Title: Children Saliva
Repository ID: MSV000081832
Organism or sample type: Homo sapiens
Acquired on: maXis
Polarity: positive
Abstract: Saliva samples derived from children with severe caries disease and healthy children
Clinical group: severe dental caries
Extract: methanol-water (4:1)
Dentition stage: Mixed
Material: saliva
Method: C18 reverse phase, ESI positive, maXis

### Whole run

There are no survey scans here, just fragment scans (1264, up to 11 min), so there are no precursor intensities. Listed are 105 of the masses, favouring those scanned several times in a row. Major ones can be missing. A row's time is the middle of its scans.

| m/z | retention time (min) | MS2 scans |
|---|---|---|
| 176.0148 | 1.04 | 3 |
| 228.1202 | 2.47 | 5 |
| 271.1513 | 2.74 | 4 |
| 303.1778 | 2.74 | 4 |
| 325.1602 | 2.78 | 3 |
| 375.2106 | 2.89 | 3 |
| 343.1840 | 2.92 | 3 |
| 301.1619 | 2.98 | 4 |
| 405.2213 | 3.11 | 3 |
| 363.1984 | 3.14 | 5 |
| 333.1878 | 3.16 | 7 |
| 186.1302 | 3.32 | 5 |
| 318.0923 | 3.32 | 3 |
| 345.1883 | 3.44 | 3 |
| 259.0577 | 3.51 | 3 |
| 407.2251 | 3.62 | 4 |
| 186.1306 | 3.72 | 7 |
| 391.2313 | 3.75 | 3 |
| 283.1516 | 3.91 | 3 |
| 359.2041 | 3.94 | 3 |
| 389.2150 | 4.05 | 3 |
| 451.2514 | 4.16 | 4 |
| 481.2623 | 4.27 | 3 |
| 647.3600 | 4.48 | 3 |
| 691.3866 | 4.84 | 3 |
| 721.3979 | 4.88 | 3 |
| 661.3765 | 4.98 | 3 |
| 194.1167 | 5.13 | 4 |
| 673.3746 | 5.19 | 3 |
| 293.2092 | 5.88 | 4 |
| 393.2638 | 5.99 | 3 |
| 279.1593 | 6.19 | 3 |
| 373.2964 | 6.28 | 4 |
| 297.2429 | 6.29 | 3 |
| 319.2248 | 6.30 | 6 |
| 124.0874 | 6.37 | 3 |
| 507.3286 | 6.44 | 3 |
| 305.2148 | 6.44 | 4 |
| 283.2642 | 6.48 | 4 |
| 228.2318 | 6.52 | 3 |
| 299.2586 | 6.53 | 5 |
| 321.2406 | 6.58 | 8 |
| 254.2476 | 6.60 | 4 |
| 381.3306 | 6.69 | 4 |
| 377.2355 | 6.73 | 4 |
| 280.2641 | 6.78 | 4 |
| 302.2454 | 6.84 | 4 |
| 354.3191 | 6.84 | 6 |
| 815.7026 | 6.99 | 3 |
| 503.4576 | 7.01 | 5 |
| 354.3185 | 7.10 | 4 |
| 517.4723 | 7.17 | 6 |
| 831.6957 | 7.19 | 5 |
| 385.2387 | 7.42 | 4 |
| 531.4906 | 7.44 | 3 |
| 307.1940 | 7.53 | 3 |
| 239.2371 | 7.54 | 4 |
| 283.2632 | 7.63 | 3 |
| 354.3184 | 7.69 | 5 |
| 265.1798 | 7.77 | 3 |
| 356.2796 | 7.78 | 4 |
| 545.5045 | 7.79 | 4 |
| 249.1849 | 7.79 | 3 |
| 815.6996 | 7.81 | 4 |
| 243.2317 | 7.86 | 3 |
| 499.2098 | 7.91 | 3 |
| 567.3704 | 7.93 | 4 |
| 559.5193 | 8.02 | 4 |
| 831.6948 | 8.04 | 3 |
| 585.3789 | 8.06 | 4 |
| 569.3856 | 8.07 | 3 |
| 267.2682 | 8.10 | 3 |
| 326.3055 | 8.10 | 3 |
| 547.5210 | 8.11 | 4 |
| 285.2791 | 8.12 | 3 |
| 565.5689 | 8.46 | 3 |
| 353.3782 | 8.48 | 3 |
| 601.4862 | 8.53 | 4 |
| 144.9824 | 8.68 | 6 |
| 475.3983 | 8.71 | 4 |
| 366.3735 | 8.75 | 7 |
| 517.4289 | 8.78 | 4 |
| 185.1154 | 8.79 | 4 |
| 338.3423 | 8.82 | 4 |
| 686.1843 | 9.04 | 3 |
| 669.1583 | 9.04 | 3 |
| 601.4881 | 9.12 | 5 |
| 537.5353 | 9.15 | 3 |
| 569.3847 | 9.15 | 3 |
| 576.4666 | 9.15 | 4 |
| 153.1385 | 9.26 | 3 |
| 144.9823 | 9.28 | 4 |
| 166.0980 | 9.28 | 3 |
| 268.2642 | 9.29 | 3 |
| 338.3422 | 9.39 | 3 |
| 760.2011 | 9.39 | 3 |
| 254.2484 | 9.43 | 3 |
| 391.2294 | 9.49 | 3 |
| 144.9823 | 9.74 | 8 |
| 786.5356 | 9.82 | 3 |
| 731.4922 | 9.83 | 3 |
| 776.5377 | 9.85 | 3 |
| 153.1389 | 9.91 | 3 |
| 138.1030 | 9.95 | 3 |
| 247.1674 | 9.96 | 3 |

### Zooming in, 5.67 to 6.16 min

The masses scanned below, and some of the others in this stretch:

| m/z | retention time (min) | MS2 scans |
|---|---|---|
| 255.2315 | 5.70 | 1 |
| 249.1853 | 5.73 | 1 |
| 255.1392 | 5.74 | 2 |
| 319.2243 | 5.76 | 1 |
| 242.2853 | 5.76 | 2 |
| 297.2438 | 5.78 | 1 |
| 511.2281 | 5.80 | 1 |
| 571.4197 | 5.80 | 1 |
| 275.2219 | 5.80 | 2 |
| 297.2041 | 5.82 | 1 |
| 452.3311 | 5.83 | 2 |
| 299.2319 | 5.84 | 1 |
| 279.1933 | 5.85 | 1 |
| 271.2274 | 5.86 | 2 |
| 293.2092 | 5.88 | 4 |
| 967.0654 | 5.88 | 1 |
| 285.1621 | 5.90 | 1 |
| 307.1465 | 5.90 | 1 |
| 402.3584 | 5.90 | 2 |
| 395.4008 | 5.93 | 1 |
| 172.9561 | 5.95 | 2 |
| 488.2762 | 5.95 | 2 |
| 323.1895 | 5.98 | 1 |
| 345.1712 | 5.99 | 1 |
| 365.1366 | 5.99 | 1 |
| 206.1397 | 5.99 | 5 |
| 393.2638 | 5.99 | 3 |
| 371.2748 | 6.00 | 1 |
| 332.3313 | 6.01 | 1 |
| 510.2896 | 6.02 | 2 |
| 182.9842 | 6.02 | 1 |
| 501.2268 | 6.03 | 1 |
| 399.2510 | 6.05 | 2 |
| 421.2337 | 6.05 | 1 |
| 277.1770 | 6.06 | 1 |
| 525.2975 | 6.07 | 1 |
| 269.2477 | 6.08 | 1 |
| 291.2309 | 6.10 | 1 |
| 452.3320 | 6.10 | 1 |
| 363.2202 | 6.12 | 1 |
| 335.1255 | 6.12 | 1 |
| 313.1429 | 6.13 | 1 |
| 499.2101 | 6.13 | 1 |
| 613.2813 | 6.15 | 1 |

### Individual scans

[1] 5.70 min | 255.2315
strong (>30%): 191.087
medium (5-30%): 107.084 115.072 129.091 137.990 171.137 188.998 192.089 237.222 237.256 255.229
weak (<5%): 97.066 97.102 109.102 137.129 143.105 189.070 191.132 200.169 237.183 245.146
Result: Best ion formula, uncertain: C16H31O2+. Some main peaks are unassigned, so the spectrum may be mixed.

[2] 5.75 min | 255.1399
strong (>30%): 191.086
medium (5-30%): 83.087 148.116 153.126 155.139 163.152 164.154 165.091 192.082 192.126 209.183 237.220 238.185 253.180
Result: C17H19O2+; most likely C17H18O2 as [M+H]+. No structure assigned. A better scan would help confirm this. Estimated probability 0.72.
Structure candidates for C17H18O2 [M+H]+, most likely first:
- 9,9-bis(methoxymethyl)fluorene, COCC1(COC)c2ccccc2-c2ccccc21 (0.21)
- 1,2-dimethoxy-4-[2-(4-methylphenyl)ethenyl]benzene, COc1ccc(C=Cc2ccc(C)cc2)cc1OC (0.03)
- something else (0.76)

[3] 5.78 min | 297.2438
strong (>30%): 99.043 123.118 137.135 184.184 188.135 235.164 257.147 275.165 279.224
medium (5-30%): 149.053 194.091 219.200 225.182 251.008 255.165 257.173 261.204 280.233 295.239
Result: Best ion formula, uncertain: C18H33O3+. A better scan would help confirm this.

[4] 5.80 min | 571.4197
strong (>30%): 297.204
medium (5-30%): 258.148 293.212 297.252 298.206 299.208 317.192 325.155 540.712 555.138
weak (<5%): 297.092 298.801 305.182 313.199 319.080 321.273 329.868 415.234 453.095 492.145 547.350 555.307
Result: Tentatively the lipid MG 12:0 (C15H30O4, [2M+Na]+). This ion alone may not settle the call. Estimated probability 0.61.

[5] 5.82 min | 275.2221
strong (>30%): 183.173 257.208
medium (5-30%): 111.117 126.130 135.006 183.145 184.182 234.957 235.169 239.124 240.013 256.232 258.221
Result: Elutes with scan 4, and together they fit one molecule, C15H30O4, as [2M+Na]+ there and [M+H]+ here. [M+H]+ of MG 12:0, C15H30O4. A better scan would help confirm this. Estimated probability 0.92.

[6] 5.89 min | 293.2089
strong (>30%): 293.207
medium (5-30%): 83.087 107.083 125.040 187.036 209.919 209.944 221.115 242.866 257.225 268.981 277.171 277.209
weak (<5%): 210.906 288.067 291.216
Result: Best ion formula, uncertain: C16H30NaO3+. This ion alone may not settle the call.

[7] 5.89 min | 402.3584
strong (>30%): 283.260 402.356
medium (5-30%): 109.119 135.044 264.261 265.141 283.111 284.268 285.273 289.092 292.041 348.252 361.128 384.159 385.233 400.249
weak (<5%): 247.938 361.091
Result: Best ion formula, uncertain: C23H48NO4+. A better scan would help confirm this. Some main peaks are unassigned, so the spectrum may be mixed.

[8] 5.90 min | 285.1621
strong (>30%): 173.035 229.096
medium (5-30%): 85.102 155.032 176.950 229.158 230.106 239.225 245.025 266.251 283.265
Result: Best ion formula, uncertain: C15H26O3P+. A better scan would help confirm this. Some main peaks are unassigned, so the spectrum may be mixed.

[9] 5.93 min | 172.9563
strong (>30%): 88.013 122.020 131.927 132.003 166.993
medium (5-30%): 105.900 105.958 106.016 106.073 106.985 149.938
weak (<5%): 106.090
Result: Likely inorganic or metal-containing ion. A better scan would help confirm this. Estimated probability 0.78.

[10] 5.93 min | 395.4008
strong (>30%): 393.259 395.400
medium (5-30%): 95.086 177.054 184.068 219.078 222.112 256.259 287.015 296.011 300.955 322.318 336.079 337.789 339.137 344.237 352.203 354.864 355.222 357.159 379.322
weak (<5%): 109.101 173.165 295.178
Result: Ion formula C25H51N2O+; adduct and structure open. A better scan would help confirm this. Some main peaks are unassigned, so the spectrum may be mixed.

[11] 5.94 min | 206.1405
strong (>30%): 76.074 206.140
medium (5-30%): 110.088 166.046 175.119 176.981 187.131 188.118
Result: Best ion formula, uncertain: C9H20NO4+. A better scan would help confirm this.

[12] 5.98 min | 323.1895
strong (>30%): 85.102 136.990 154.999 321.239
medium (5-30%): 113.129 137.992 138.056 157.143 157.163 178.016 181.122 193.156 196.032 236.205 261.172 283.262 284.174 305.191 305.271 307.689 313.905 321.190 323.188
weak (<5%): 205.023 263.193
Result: Low-mass fragments fit 85.102 C6H13+.

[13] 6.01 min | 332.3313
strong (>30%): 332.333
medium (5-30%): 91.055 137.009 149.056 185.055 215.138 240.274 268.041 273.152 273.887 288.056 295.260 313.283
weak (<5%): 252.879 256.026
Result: Ion formula C23H42N+; adduct and structure open.

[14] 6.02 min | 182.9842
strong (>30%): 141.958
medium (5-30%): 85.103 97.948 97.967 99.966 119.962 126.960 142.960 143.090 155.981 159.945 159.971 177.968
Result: Likely inorganic or metal-containing ion. A better scan would help confirm this. Estimated probability 0.76.

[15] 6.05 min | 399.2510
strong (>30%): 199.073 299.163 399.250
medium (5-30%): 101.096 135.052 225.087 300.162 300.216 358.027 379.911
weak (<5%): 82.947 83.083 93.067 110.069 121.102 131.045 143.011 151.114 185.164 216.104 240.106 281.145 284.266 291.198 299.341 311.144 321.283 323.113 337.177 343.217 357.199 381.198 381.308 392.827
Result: Fragments: 299.163 C12H28O6P+, 199.073 C6H16O5P+. Likely Tri(butoxyethyl)phosphate, CCCCOCCOP(=O)(OCCOCCCC)OCCOCCCC or a close isomer (C18H39O7P, [M+H]+). Estimated probability 0.90. Class: Organic phosphoric acids and derivatives.
Structure candidates for C18H39O7P [M+H]+, most likely first:
- Tri(butoxyethyl)phosphate, CCCCOCCOP(=O)(OCCOCCCC)OCCOCCCC (0.56)
- tris[1-(2-methylpropoxy)ethyl] phosphate, CC(C)COC(C)OP(=O)(OC(C)OCC(C)C)OC(C)OCC(C)C (0.08)
- something else (0.36)

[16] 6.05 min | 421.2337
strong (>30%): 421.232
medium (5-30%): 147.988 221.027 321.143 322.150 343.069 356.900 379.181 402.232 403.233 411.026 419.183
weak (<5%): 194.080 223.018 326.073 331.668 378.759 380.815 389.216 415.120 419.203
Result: Comes out with scan 15, and together they fit one molecule, C18H39O7P, as [M+H]+ there and [M+Na]+ here. [M+Na]+ of C18H39O7P, probably Tri(butoxyethyl)phosphate, CCCCOCCOP(=O)(OCCOCCCC)OCCOCCCC.

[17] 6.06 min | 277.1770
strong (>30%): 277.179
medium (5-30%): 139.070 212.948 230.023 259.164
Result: Best ion formula, uncertain: C15H26NaO3+. A better scan would help confirm this.

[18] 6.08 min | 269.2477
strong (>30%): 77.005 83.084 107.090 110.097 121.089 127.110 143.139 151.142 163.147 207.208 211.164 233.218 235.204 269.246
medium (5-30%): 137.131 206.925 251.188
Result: Best ion formula, uncertain: C17H33O2+. Some main peaks are unassigned, so the spectrum may be mixed.

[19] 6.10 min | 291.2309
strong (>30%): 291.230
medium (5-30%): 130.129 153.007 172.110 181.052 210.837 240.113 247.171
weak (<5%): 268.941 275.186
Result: Best ion formula, uncertain: C19H31O2+. A better scan would help confirm this.

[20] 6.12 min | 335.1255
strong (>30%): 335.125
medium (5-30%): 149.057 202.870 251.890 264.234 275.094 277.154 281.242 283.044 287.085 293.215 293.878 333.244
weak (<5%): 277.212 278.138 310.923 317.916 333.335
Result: Ion formula C19H20NaO4+; adduct and structure open. This ion alone may not settle the call.

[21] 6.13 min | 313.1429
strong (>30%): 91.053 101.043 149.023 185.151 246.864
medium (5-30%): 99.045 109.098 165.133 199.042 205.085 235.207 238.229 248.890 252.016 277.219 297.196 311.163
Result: Peaks explained: 149.023 C8H5O3+, 99.045 C5H7O2+, 91.053 C7H7+. Tentatively Benzyl butyl phthalate, CCCCOC(=O)c1ccccc1C(=O)OCc1ccccc1 or a related isomer (C19H20O4, [M+H]+). Some main peaks are unassigned, so the spectrum may be mixed.

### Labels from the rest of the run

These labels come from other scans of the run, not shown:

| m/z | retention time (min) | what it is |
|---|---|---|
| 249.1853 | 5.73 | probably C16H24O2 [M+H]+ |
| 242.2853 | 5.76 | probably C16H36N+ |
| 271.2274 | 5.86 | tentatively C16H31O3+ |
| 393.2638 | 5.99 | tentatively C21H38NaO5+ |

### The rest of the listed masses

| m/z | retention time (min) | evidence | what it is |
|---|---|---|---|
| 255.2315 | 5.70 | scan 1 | tentatively C16H31O2+ (the spectrum may be mixed) |
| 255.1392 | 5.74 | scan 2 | probably C17H18O2 [M+H]+ |
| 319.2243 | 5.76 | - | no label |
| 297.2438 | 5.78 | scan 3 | tentatively C18H33O3+ |
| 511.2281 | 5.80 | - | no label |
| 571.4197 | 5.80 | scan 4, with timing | probably [2M+Na]+ of the molecule that gives 275.2219 (likely MG 12:0) |
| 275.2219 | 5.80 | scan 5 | likely MG 12:0, C15H30O4 [M+H]+ |
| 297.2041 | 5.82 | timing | probably [M+Na]+ of the molecule that gives 275.2219 (likely MG 12:0) |
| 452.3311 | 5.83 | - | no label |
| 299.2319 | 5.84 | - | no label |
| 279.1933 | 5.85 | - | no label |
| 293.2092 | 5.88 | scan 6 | tentatively C16H30NaO3+ |
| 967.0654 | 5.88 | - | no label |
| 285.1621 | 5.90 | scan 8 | tentatively C15H26O3P+ (the spectrum may be mixed) |
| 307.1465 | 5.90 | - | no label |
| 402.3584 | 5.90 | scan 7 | tentatively C23H48NO4+ (the spectrum may be mixed) |
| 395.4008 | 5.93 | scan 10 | probably C25H51N2O+ (the spectrum may be mixed) |
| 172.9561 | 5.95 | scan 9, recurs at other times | probably an inorganic or metal-containing ion (perhaps background, or a peak's tail) |
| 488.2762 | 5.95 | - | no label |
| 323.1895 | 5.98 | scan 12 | no label |
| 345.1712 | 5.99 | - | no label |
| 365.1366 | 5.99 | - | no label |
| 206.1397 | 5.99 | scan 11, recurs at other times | tentatively C9H20NO4+ (perhaps background, or a peak's tail) |
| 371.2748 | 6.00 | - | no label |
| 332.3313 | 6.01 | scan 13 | probably C23H42N+ |
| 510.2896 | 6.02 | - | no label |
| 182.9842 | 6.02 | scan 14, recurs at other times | probably an inorganic or metal-containing ion (perhaps background, or a peak's tail) |
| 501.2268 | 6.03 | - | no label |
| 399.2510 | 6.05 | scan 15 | likely Tri(butoxyethyl)phosphate or an isomer, C18H39O7P [M+H]+, usually a lab contaminant |
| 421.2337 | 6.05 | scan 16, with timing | probably [M+Na]+ of the molecule that gives 399.2510 (likely Tri(butoxyethyl)phosphate or an isomer), usually a lab contaminant |
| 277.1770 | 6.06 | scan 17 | tentatively C15H26NaO3+ |
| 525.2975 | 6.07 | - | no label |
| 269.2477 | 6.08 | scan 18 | tentatively C17H33O2+ (the spectrum may be mixed) |
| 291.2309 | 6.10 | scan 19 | tentatively C19H31O2+ |
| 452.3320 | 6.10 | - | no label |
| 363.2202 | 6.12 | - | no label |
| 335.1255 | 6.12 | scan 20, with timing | probably [M+Na]+ of the molecule that gives 313.1429 (tentatively Benzyl butyl phthalate or an isomer), usually a lab contaminant |
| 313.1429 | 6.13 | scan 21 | tentatively Benzyl butyl phthalate or an isomer, C19H20O4 [M+H]+ (the spectrum may be mixed), usually a lab contaminant |
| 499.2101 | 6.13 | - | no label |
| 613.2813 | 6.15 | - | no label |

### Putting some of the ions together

- At 5.80 min, 3 masses probably come from one molecule, likely MG 12:0 (C15H30O4): 275.2219 [M+H]+, 297.2041 [M+Na]+ and 571.4197 [2M+Na]+.
- At 6.05 min, 2 masses probably come from one molecule, likely Tri(butoxyethyl)phosphate or an isomer (C18H39O7P), usually a lab contaminant: 399.2510 [M+H]+ and 421.2337 [M+Na]+.
- At 6.13 min, 2 masses probably come from one molecule, tentatively Benzyl butyl phthalate or an isomer (C19H20O4), usually a lab contaminant: 313.1429 [M+H]+ and 335.1255 [M+Na]+.